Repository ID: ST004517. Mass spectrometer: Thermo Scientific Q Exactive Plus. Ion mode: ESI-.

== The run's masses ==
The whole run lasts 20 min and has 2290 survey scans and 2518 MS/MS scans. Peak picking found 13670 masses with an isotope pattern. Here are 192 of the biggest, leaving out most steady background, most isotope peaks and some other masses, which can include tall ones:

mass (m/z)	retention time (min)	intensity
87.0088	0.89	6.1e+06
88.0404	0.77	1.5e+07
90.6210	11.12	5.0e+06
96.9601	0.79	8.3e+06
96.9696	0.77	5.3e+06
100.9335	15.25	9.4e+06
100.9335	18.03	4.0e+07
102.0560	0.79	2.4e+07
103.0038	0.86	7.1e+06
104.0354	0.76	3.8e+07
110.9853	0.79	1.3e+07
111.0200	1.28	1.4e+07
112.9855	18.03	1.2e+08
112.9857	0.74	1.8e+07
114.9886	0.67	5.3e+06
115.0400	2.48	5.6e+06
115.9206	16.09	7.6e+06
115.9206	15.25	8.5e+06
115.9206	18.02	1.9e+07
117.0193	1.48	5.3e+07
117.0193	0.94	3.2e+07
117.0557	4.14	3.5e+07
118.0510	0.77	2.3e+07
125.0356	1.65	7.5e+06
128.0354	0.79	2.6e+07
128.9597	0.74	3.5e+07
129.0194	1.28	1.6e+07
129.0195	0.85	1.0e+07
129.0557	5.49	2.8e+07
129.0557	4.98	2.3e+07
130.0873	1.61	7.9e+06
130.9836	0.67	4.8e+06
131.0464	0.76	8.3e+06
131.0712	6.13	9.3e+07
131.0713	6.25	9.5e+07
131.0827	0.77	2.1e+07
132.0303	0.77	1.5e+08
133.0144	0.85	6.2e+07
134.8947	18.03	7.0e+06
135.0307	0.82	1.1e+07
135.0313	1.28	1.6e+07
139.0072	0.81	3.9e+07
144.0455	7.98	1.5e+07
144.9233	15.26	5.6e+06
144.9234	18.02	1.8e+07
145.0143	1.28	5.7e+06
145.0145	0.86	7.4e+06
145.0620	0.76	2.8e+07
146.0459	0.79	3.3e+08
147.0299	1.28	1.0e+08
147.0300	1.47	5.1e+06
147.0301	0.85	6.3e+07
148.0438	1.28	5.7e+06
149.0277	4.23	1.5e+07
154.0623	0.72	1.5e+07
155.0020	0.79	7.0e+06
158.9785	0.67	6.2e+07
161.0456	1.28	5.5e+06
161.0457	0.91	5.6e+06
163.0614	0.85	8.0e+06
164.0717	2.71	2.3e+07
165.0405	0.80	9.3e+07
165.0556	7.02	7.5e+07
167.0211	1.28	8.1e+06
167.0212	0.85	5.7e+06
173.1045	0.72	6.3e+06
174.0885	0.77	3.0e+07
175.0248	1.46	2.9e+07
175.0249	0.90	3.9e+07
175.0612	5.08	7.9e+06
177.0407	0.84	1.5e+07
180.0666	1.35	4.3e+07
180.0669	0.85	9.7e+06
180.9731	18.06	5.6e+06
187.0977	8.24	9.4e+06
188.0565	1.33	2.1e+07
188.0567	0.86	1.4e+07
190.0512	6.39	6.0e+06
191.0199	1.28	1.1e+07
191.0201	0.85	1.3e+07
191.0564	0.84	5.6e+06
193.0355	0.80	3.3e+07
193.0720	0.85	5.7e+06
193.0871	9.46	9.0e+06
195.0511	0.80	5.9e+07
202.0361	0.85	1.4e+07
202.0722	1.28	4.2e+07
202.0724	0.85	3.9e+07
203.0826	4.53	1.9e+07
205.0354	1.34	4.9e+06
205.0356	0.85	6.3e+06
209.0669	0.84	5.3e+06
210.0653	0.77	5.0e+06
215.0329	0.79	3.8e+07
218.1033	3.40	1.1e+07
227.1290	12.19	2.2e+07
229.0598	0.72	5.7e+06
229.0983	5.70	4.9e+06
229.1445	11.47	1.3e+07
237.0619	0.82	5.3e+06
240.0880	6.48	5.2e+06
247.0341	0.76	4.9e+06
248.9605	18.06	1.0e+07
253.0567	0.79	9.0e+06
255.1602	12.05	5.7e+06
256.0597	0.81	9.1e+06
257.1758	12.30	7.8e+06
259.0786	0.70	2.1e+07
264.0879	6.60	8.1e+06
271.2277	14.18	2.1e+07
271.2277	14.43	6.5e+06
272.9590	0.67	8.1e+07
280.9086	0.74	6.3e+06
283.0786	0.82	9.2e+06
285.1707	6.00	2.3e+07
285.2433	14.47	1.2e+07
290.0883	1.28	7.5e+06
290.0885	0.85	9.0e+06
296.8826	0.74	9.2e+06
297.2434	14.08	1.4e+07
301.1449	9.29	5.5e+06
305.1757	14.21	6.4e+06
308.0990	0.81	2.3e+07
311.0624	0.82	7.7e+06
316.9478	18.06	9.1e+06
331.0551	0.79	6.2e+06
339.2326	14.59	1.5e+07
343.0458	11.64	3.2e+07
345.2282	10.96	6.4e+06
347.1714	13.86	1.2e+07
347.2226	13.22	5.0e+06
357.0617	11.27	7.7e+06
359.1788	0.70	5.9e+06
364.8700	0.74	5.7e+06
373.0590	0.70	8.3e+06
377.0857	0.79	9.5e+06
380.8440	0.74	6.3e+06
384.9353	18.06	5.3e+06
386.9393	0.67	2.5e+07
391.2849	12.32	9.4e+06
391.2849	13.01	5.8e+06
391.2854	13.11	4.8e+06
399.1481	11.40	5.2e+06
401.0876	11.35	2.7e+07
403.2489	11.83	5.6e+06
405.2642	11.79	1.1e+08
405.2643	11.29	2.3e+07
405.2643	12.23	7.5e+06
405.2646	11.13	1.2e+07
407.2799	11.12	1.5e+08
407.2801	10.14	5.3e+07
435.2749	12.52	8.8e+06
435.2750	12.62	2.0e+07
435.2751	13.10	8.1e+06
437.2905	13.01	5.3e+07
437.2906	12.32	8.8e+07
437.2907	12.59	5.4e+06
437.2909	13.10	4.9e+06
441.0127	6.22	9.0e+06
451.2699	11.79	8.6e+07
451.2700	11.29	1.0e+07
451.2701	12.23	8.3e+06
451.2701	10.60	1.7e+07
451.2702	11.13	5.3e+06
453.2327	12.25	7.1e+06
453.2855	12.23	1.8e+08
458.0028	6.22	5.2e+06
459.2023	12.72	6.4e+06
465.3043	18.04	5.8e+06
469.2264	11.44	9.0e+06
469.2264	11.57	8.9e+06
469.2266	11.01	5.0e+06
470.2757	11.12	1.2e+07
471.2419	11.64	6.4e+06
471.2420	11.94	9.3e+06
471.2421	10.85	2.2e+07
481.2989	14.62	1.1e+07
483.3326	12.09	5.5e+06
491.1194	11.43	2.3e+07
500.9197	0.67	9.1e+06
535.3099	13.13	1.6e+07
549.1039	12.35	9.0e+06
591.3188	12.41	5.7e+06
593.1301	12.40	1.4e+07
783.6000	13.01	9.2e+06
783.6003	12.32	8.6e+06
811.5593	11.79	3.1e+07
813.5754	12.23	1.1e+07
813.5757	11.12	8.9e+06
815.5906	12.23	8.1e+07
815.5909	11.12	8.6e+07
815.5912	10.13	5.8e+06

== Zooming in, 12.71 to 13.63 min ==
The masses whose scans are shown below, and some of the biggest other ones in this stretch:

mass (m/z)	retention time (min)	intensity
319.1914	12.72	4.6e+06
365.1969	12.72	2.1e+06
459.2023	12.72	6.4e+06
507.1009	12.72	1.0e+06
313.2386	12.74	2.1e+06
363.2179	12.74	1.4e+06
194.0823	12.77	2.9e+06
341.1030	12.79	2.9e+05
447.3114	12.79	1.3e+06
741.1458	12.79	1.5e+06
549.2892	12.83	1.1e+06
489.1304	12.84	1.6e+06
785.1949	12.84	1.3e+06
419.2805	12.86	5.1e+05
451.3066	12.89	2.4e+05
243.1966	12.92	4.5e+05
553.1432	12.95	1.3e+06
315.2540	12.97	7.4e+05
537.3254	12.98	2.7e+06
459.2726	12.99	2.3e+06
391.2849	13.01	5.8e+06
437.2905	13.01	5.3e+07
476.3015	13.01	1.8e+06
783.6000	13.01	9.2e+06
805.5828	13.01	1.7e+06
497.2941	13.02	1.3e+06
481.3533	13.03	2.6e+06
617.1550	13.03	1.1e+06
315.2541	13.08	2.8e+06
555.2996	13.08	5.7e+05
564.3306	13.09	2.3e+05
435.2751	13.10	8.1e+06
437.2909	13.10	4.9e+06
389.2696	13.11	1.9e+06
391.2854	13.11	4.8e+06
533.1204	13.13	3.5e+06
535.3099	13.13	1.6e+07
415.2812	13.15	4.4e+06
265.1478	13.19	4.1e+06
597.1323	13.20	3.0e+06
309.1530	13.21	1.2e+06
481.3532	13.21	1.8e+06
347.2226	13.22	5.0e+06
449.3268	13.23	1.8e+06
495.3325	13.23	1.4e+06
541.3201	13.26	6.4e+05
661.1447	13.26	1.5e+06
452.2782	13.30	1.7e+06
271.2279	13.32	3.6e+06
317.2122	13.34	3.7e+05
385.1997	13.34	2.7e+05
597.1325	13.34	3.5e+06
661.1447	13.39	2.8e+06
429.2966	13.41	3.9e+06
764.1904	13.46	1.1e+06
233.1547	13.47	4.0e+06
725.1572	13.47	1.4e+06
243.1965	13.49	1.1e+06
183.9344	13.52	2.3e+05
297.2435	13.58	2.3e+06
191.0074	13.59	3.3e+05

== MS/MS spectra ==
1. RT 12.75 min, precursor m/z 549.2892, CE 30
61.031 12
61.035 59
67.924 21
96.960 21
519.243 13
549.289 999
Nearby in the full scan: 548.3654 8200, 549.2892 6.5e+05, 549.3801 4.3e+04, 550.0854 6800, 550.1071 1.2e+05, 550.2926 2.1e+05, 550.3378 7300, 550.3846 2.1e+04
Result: Assigned ions: 519.243 C28H39O7S-, 96.960 HO4S-. Best ion formula, uncertain: C30H45O7S-.

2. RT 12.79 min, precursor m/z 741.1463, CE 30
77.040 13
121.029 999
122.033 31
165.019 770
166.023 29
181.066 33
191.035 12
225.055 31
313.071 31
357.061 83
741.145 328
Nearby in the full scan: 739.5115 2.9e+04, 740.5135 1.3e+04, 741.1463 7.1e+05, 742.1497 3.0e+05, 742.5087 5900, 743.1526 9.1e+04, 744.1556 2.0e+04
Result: Fragments: 165.019 C8H5O4-, 121.029 C7H5O2-. Tentatively O=C(O)c1ccc(C(=O)OCCOC(=O)c2ccc(C(=O)OCCOC(=O)c3ccc(C(=O)OCCOC(=O)c4ccc(C(=O)O)cc4)cc3)cc2)cc1 (C38H30O16, [M-H]-).
Chance of each structure for C38H30O16 [M-H]-:
- O=C(O)c1ccc(C(=O)OCCOC(=O)c2ccc(C(=O)OCCOC(=O)c3ccc(C(=O)OCCOC(=O)c4ccc(C(=O)O)cc4)cc3)cc2)cc1, p=0.56
- O=C(O)c1cccc(C(=O)OCCOC(=O)c2cccc(C(=O)OCCOC(=O)c3cccc(C(=O)OCCOC(=O)c4cccc(C(=O)O)c4)c3)c2)c1 (in silico), p=0.03
- other, p=0.41

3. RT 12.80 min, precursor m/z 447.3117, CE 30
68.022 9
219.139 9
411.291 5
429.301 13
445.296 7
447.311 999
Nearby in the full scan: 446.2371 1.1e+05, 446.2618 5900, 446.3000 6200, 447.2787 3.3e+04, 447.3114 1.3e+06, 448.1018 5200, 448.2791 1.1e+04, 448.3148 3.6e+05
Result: Fragments: 429.301 C27H41O4-, 219.139 C14H19O2-. The ion is C27H43O5-. Class: Steroids and steroid derivatives.
Chance of each structure for C27H44O5 [M-H]-:
- 25-deoxyecdysone, CC(C)CCC(O)C(C)C1CCC2(O)C3=CC(=O)C4CC(O)C(O)CC4(C)C3CCC12C, p=0.14
- CC(C)CCCC(C)C1CCC2C3=C(C(=O)CC21C)C1(C)C(CC3)CCC(O)(O)C1(O)O, p=0.10
- C=C(C)CCC(O)C(C)C1CCC2(O)C3=CC(O)C4CC(O)C(O)CC4(C)C3CCC12C, p=0.08
- C=C1C(=CC=C2CCCC3(C)C2CC(O)(O)C3C(C)CCCC(C)(C)O)CC(O)CC1O, p=0.07
- CC(CCC(O)C(C)(C)O)C1CCC2C3C(O)CC4=CC(=O)CCC4(C)C3CC(O)C12C, p=0.06
- other, p=0.55

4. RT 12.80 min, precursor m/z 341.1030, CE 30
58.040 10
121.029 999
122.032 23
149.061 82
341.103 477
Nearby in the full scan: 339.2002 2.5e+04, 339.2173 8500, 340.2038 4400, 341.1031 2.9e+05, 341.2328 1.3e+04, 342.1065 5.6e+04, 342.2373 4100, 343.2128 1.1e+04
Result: Fragment formulas: 149.061 C9H9O2-, 121.029 C7H5O2-. Likely formula C19H18O6 ([M-H]-, ion C19H17O6-).

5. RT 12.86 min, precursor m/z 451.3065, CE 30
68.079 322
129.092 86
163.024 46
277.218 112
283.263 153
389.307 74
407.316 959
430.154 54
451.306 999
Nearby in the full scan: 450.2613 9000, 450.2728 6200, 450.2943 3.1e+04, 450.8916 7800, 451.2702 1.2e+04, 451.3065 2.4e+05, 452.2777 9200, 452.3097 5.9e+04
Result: Precursor loses CO2 to 407.316. Fragments: 407.316 C25H43O4-, 129.092 C7H13O2-. Best ion formula, uncertain: C26H43O6-.
Chance of each structure for C26H44O6 [M-H]-:
- Strasseriolide D, CC1=CC(C)C(O)CC(O)C(C)=CC(C)CC(C)CCC(C(C)C(=O)O)OC(=O)C(C)C1, p=0.20
- CCCCCCCCCCCCCC(O)CC1CC(O)CC2(CC3OC(=O)C=CC3O2)O1, p=0.10
- CCCCCCCOC(CCCCc1cccc(OC(=O)O)c1O)OCCCCCCC, p=0.03
- [3-(3,3-dioctoxypropyl)-2-hydroxyphenyl] hydrogen carbonate, CCCCCCCCOC(CCc1cccc(OC(=O)O)c1O)OCCCCCCCC, p=0.03
- other, p=0.64

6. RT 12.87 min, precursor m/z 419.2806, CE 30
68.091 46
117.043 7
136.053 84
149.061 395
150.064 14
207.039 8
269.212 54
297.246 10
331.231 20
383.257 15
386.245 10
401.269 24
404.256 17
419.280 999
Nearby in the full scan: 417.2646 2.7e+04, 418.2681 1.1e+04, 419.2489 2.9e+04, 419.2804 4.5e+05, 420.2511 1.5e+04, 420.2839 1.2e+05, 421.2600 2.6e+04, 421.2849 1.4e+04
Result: Assigned ions: 401.269 C25H37O4-, 269.212 C16H29O3-, 149.061 C9H9O2-. Likely formula C25H40O5 ([M-H]-, ion C25H39O5-). Class: Prenol lipids.

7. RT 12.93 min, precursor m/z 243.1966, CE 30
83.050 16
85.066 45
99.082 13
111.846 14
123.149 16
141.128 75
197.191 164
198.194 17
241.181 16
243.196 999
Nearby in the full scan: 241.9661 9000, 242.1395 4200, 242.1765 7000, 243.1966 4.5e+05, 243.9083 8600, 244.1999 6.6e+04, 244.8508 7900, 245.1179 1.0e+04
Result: Peaks explained: 197.191 C13H25O-, 141.128 C9H17O-, 85.066 C5H9O-. The ion is C14H27O3-. Class: Fatty Acyls.

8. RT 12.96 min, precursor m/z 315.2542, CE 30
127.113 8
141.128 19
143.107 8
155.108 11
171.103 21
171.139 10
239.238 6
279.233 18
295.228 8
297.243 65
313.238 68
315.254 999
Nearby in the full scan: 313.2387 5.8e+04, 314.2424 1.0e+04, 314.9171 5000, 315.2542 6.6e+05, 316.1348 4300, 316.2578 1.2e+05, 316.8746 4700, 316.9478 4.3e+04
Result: Fragments: 297.243 C18H33O3-, 279.233 C18H31O2-, 171.103 C9H15O3-, 141.128 C9H17O-. Putatively 9,10-Dihydroxystearic acid (C18H36O4, [M-H]-): CCCCCCCCC(O)C(O)CCCCCCCC(=O)O The spectrum does not place double bonds or branches. Compound class: Fatty Acyls.

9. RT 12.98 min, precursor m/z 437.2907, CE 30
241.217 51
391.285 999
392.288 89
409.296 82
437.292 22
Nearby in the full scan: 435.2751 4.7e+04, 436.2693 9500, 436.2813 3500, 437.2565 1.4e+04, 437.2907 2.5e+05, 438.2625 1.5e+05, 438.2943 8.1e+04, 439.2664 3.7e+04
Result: Assigned ions: 409.296 C24H41O5-, 391.285 C24H39O4-. The ion is C25H41O6-. Class: Steroids and steroid derivatives.

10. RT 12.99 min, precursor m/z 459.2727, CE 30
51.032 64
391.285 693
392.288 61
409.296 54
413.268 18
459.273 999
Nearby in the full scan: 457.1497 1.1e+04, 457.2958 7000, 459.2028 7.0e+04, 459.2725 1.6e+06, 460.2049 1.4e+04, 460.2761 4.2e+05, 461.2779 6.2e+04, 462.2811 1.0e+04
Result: Comes out with scan 9, and together they fit one molecule, C24H40O4, as [M+HCOO]- there and [M-H+HCOONa]- here. The ion is then C25H40NaO6-.

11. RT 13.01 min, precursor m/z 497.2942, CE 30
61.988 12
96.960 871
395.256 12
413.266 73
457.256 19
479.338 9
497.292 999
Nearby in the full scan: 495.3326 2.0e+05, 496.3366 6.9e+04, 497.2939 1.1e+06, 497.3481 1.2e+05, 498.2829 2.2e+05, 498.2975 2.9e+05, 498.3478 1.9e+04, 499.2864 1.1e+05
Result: Likely formula C27H46O6S ([M-H]-, ion C27H45O6S-). Class: Steroids and steroid derivatives.
Chance of each structure for C27H46O6S [M-H]-:
- CC(C)CCCC(CO)C1CCC2C3CC=C4C(O)C(OS(=O)(=O)O)CCC4(C)C3CCC12C, p=0.07
- CC(C)CCCC(COS(=O)(=O)O)C1CCC2C3CC=C4C(O)C(O)CCC4(C)C3CCC12C, p=0.07
- CC(C)C(CCC(C)C1CCC2C3C(O)CC4CC(=O)CCC4(C)C3CCC12C)OS(=O)(=O)O (in silico), p=0.03
- other, p=0.83

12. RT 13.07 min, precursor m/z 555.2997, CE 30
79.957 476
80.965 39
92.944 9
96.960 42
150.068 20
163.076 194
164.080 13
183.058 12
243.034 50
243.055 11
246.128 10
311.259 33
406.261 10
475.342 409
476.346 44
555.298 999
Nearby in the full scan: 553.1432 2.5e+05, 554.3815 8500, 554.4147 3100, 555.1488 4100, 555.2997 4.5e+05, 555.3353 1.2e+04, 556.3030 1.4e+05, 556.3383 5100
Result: Fragments: 475.342 C29H47O5-, 243.034 C10H11O5S-, 163.076 C10H11O2-. Likely formula C29H48O8S ([M-H]-, ion C29H47O8S-). Class: Prenol lipids.

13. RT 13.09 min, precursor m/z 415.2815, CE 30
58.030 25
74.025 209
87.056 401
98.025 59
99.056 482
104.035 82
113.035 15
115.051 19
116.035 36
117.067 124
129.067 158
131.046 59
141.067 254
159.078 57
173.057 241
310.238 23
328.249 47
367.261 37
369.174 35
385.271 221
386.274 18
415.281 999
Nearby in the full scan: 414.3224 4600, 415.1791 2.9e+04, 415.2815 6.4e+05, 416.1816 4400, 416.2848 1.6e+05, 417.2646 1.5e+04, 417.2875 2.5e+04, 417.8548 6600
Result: Fragment formulas: 173.057 C6H9N2O4-, 141.067 C6H9N2O2-, 99.056 C4H7N2O-, 87.056 C3H7N2O-. Likely formula C21H40N2O6 ([M-H]-, ion C21H39N2O6-). Class: Carboxylic acids and derivatives.
Chance of each structure for C21H40N2O6 [M-H]-:
- CCCCCCCCCCCCCC(O)CC(=O)NCC(=O)NC(CO)C(=O)O (in silico), p=0.15
- CC(C)CCCCCCCCCCC(O)CC(=O)NCC(=O)NC(CO)C(=O)O (in silico), p=0.03
- other, p=0.82

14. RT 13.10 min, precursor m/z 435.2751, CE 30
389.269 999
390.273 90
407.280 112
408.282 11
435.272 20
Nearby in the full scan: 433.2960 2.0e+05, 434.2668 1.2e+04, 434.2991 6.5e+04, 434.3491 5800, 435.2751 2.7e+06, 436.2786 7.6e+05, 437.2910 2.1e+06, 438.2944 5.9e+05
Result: Peaks explained: 407.280 C24H39O5-, 389.269 C24H37O4-. The ion is C25H39O6-. Class: Steroids and steroid derivatives.

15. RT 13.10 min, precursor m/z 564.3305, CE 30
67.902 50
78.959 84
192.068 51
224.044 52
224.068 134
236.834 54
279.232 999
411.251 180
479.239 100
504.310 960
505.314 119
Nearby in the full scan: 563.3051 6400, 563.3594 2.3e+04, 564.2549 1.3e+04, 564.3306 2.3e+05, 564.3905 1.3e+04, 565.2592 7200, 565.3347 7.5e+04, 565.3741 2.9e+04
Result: Peaks explained: 504.310 C25H47NO7P-, 411.251 C19H40O7P-, 279.232 C18H31O2-, 224.068 C7H15NO5P-, 78.959 O3P-. Level 3: LPC 18:2 | C26H50NO7P | [M+HCOO]-. The chain is known only by its carbons and double bonds.

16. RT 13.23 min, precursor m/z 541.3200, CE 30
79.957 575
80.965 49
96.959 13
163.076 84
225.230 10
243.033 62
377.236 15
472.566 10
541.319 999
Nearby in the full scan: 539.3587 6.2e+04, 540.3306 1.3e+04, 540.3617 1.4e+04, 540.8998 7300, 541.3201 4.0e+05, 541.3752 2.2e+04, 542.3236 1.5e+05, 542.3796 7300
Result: Assigned ions: 243.033 C10H11O5S-, 163.076 C10H11O2-. Likely formula C29H50O7S ([M-H]-, ion C29H49O7S-). Class: Prenol lipids.

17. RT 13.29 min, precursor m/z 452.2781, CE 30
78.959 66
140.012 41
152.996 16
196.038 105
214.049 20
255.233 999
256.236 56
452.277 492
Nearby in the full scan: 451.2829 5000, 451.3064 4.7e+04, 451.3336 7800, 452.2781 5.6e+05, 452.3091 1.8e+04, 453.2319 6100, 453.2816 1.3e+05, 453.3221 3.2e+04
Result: Assigned product ions: 255.233 C16H31O2-, 196.038 C5H11NO5P-, 140.012 C2H7NO4P-, 78.959 O3P-. [M-H]- of LPE 16:0, C21H44NO7P (rule-based lipid annotation).

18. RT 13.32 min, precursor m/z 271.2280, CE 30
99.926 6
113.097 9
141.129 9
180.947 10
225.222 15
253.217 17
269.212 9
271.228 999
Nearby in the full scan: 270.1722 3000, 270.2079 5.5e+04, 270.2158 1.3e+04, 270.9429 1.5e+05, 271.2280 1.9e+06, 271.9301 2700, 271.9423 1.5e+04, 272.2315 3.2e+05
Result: Peaks explained: 253.217 C16H29O2-, 225.222 C15H29O-, 141.129 C9H17O-, 113.097 C7H13O-. The ion is C16H31O3-. Class: Fatty Acyls.

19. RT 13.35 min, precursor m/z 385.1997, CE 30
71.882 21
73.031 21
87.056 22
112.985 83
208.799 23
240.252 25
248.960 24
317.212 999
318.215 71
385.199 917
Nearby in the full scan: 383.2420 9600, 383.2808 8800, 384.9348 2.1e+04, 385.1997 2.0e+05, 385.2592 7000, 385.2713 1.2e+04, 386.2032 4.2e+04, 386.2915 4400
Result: Best ion formula, uncertain: C21H30NaO5-. This ion alone may not settle the call.

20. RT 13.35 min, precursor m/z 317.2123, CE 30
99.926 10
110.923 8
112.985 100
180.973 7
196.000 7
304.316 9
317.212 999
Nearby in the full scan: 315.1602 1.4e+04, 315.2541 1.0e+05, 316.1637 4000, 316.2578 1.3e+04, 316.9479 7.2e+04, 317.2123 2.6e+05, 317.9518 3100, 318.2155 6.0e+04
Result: Comes out with scan 19, whose fragments include this mass, so it may be a piece broken off in the ion source. Going by this scan only: Best ion formula, uncertain: C20H29O3-.

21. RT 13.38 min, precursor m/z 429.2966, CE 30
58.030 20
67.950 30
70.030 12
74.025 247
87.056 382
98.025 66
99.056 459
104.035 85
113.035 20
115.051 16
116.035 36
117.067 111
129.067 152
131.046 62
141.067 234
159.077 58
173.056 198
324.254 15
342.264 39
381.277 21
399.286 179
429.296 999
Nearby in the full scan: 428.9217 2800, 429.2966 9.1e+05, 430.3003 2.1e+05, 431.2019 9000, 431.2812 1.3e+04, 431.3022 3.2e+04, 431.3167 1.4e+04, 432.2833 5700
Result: Assigned ions: 399.286 C21H39N2O5-, 173.056 C6H9N2O4-, 141.067 C6H9N2O2-, 99.056 C4H7N2O-, 87.056 C3H7N2O-, 74.025 C2H4NO2-. The ion is C22H41N2O6-. Class: Carboxylic acids and derivatives.

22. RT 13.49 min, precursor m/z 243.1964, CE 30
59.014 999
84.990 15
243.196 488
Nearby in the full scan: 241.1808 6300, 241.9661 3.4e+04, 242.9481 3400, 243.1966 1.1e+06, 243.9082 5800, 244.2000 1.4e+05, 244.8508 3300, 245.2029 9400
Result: The ion is C14H27O3-.

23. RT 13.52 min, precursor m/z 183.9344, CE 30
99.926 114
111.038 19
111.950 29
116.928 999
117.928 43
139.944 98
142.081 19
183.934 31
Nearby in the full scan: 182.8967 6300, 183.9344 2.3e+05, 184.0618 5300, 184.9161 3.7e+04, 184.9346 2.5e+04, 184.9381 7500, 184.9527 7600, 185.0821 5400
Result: Likely inorganic or metal-containing ion.

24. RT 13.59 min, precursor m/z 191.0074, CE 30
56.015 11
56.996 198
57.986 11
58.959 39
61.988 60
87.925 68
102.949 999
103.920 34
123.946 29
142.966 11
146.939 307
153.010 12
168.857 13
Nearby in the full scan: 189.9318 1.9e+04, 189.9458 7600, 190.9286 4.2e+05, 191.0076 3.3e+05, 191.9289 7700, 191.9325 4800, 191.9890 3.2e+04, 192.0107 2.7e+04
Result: The ion is C6H4N2NaO4-. This ion alone may not settle the call. Much of the strong signal is not assigned to this ion. The spectrum may be mixed.

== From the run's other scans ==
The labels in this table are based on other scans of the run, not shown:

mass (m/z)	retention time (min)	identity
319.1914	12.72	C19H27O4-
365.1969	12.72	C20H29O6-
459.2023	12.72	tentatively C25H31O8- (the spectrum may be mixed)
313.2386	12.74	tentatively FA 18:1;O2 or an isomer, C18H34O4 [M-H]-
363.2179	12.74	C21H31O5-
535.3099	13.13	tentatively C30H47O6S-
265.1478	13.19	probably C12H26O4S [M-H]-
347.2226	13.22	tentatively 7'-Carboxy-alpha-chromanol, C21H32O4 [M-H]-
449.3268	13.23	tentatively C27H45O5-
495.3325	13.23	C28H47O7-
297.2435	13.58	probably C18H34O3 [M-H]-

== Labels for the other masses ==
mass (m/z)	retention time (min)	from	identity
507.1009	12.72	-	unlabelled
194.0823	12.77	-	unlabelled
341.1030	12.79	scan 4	probably C19H18O6 [M-H]-
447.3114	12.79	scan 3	C27H43O5-
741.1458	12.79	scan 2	tentatively O=C(O)c1ccc(C(=O)OCCOC(=O)c2ccc(C(=O)OCCOC(=O)c3ccc(C(=O)OCCOC(=O)c4ccc(C(=O)O)cc4)cc3)cc2)cc1, C38H30O16 [M-H]-, usually a lab contaminant
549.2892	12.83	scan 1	tentatively C30H45O7S-
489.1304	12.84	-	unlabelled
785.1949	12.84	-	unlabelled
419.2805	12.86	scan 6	probably C25H40O5 [M-H]-
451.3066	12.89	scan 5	tentatively C26H43O6-
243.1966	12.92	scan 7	C14H27O3-
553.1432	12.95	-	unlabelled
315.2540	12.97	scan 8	putatively 9,10-Dihydroxystearic acid or an isomer, C18H36O4 [M-H]-
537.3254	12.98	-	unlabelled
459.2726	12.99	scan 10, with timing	probably [M-H+HCOONa]- of the molecule that gives 437.2905 (C24H40O4)
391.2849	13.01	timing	probably [M-H]- of the molecule that gives 437.2905 (C24H40O4)
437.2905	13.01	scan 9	C25H41O6-, which with 391.2849 and 459.2726 fits [M+HCOO]- of C24H40O4
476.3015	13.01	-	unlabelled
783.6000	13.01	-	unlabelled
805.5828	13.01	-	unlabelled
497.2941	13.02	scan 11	probably C27H46O6S [M-H]-
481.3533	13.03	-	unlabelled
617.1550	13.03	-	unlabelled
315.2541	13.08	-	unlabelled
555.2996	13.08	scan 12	probably C29H48O8S [M-H]-
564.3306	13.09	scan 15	LPC 18:2, C26H50NO7P [M+HCOO]-
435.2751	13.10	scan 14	C25H39O6-
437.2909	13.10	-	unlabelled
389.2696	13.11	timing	probably an in-source fragment of the molecule that gives 435.2751 (C25H39O6-)
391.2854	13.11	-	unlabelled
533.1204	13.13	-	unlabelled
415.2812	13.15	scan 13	probably C21H40N2O6 [M-H]-
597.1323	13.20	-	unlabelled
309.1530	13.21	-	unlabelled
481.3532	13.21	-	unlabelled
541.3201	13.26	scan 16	probably C29H50O7S [M-H]-
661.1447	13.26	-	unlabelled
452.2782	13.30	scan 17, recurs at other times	LPE 16:0, C21H44NO7P [M-H]- (perhaps background, or a peak's tail)
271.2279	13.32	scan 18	C16H31O3-
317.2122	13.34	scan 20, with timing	C20H29O3-, probably an in-source fragment of the molecule that gives 385.1997 (tentatively C21H30NaO5-)
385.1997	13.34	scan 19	tentatively C21H30NaO5-
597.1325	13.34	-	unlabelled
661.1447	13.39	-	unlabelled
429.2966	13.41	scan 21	C22H41N2O6-
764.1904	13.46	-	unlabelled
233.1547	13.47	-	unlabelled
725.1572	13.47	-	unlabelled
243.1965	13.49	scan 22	C14H27O3-
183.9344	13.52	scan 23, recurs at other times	probably an inorganic or metal-containing ion (perhaps background, or a peak's tail)
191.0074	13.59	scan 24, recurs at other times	probably C6H4N2NaO4- (the spectrum may be mixed) (perhaps background, or a peak's tail)

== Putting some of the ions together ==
- At 13.01 min, 3 masses probably come from one molecule, C24H40O4: 437.2905 [M+HCOO]-, 391.2849 [M-H]- and 459.2726 [M-H+HCOONa]-.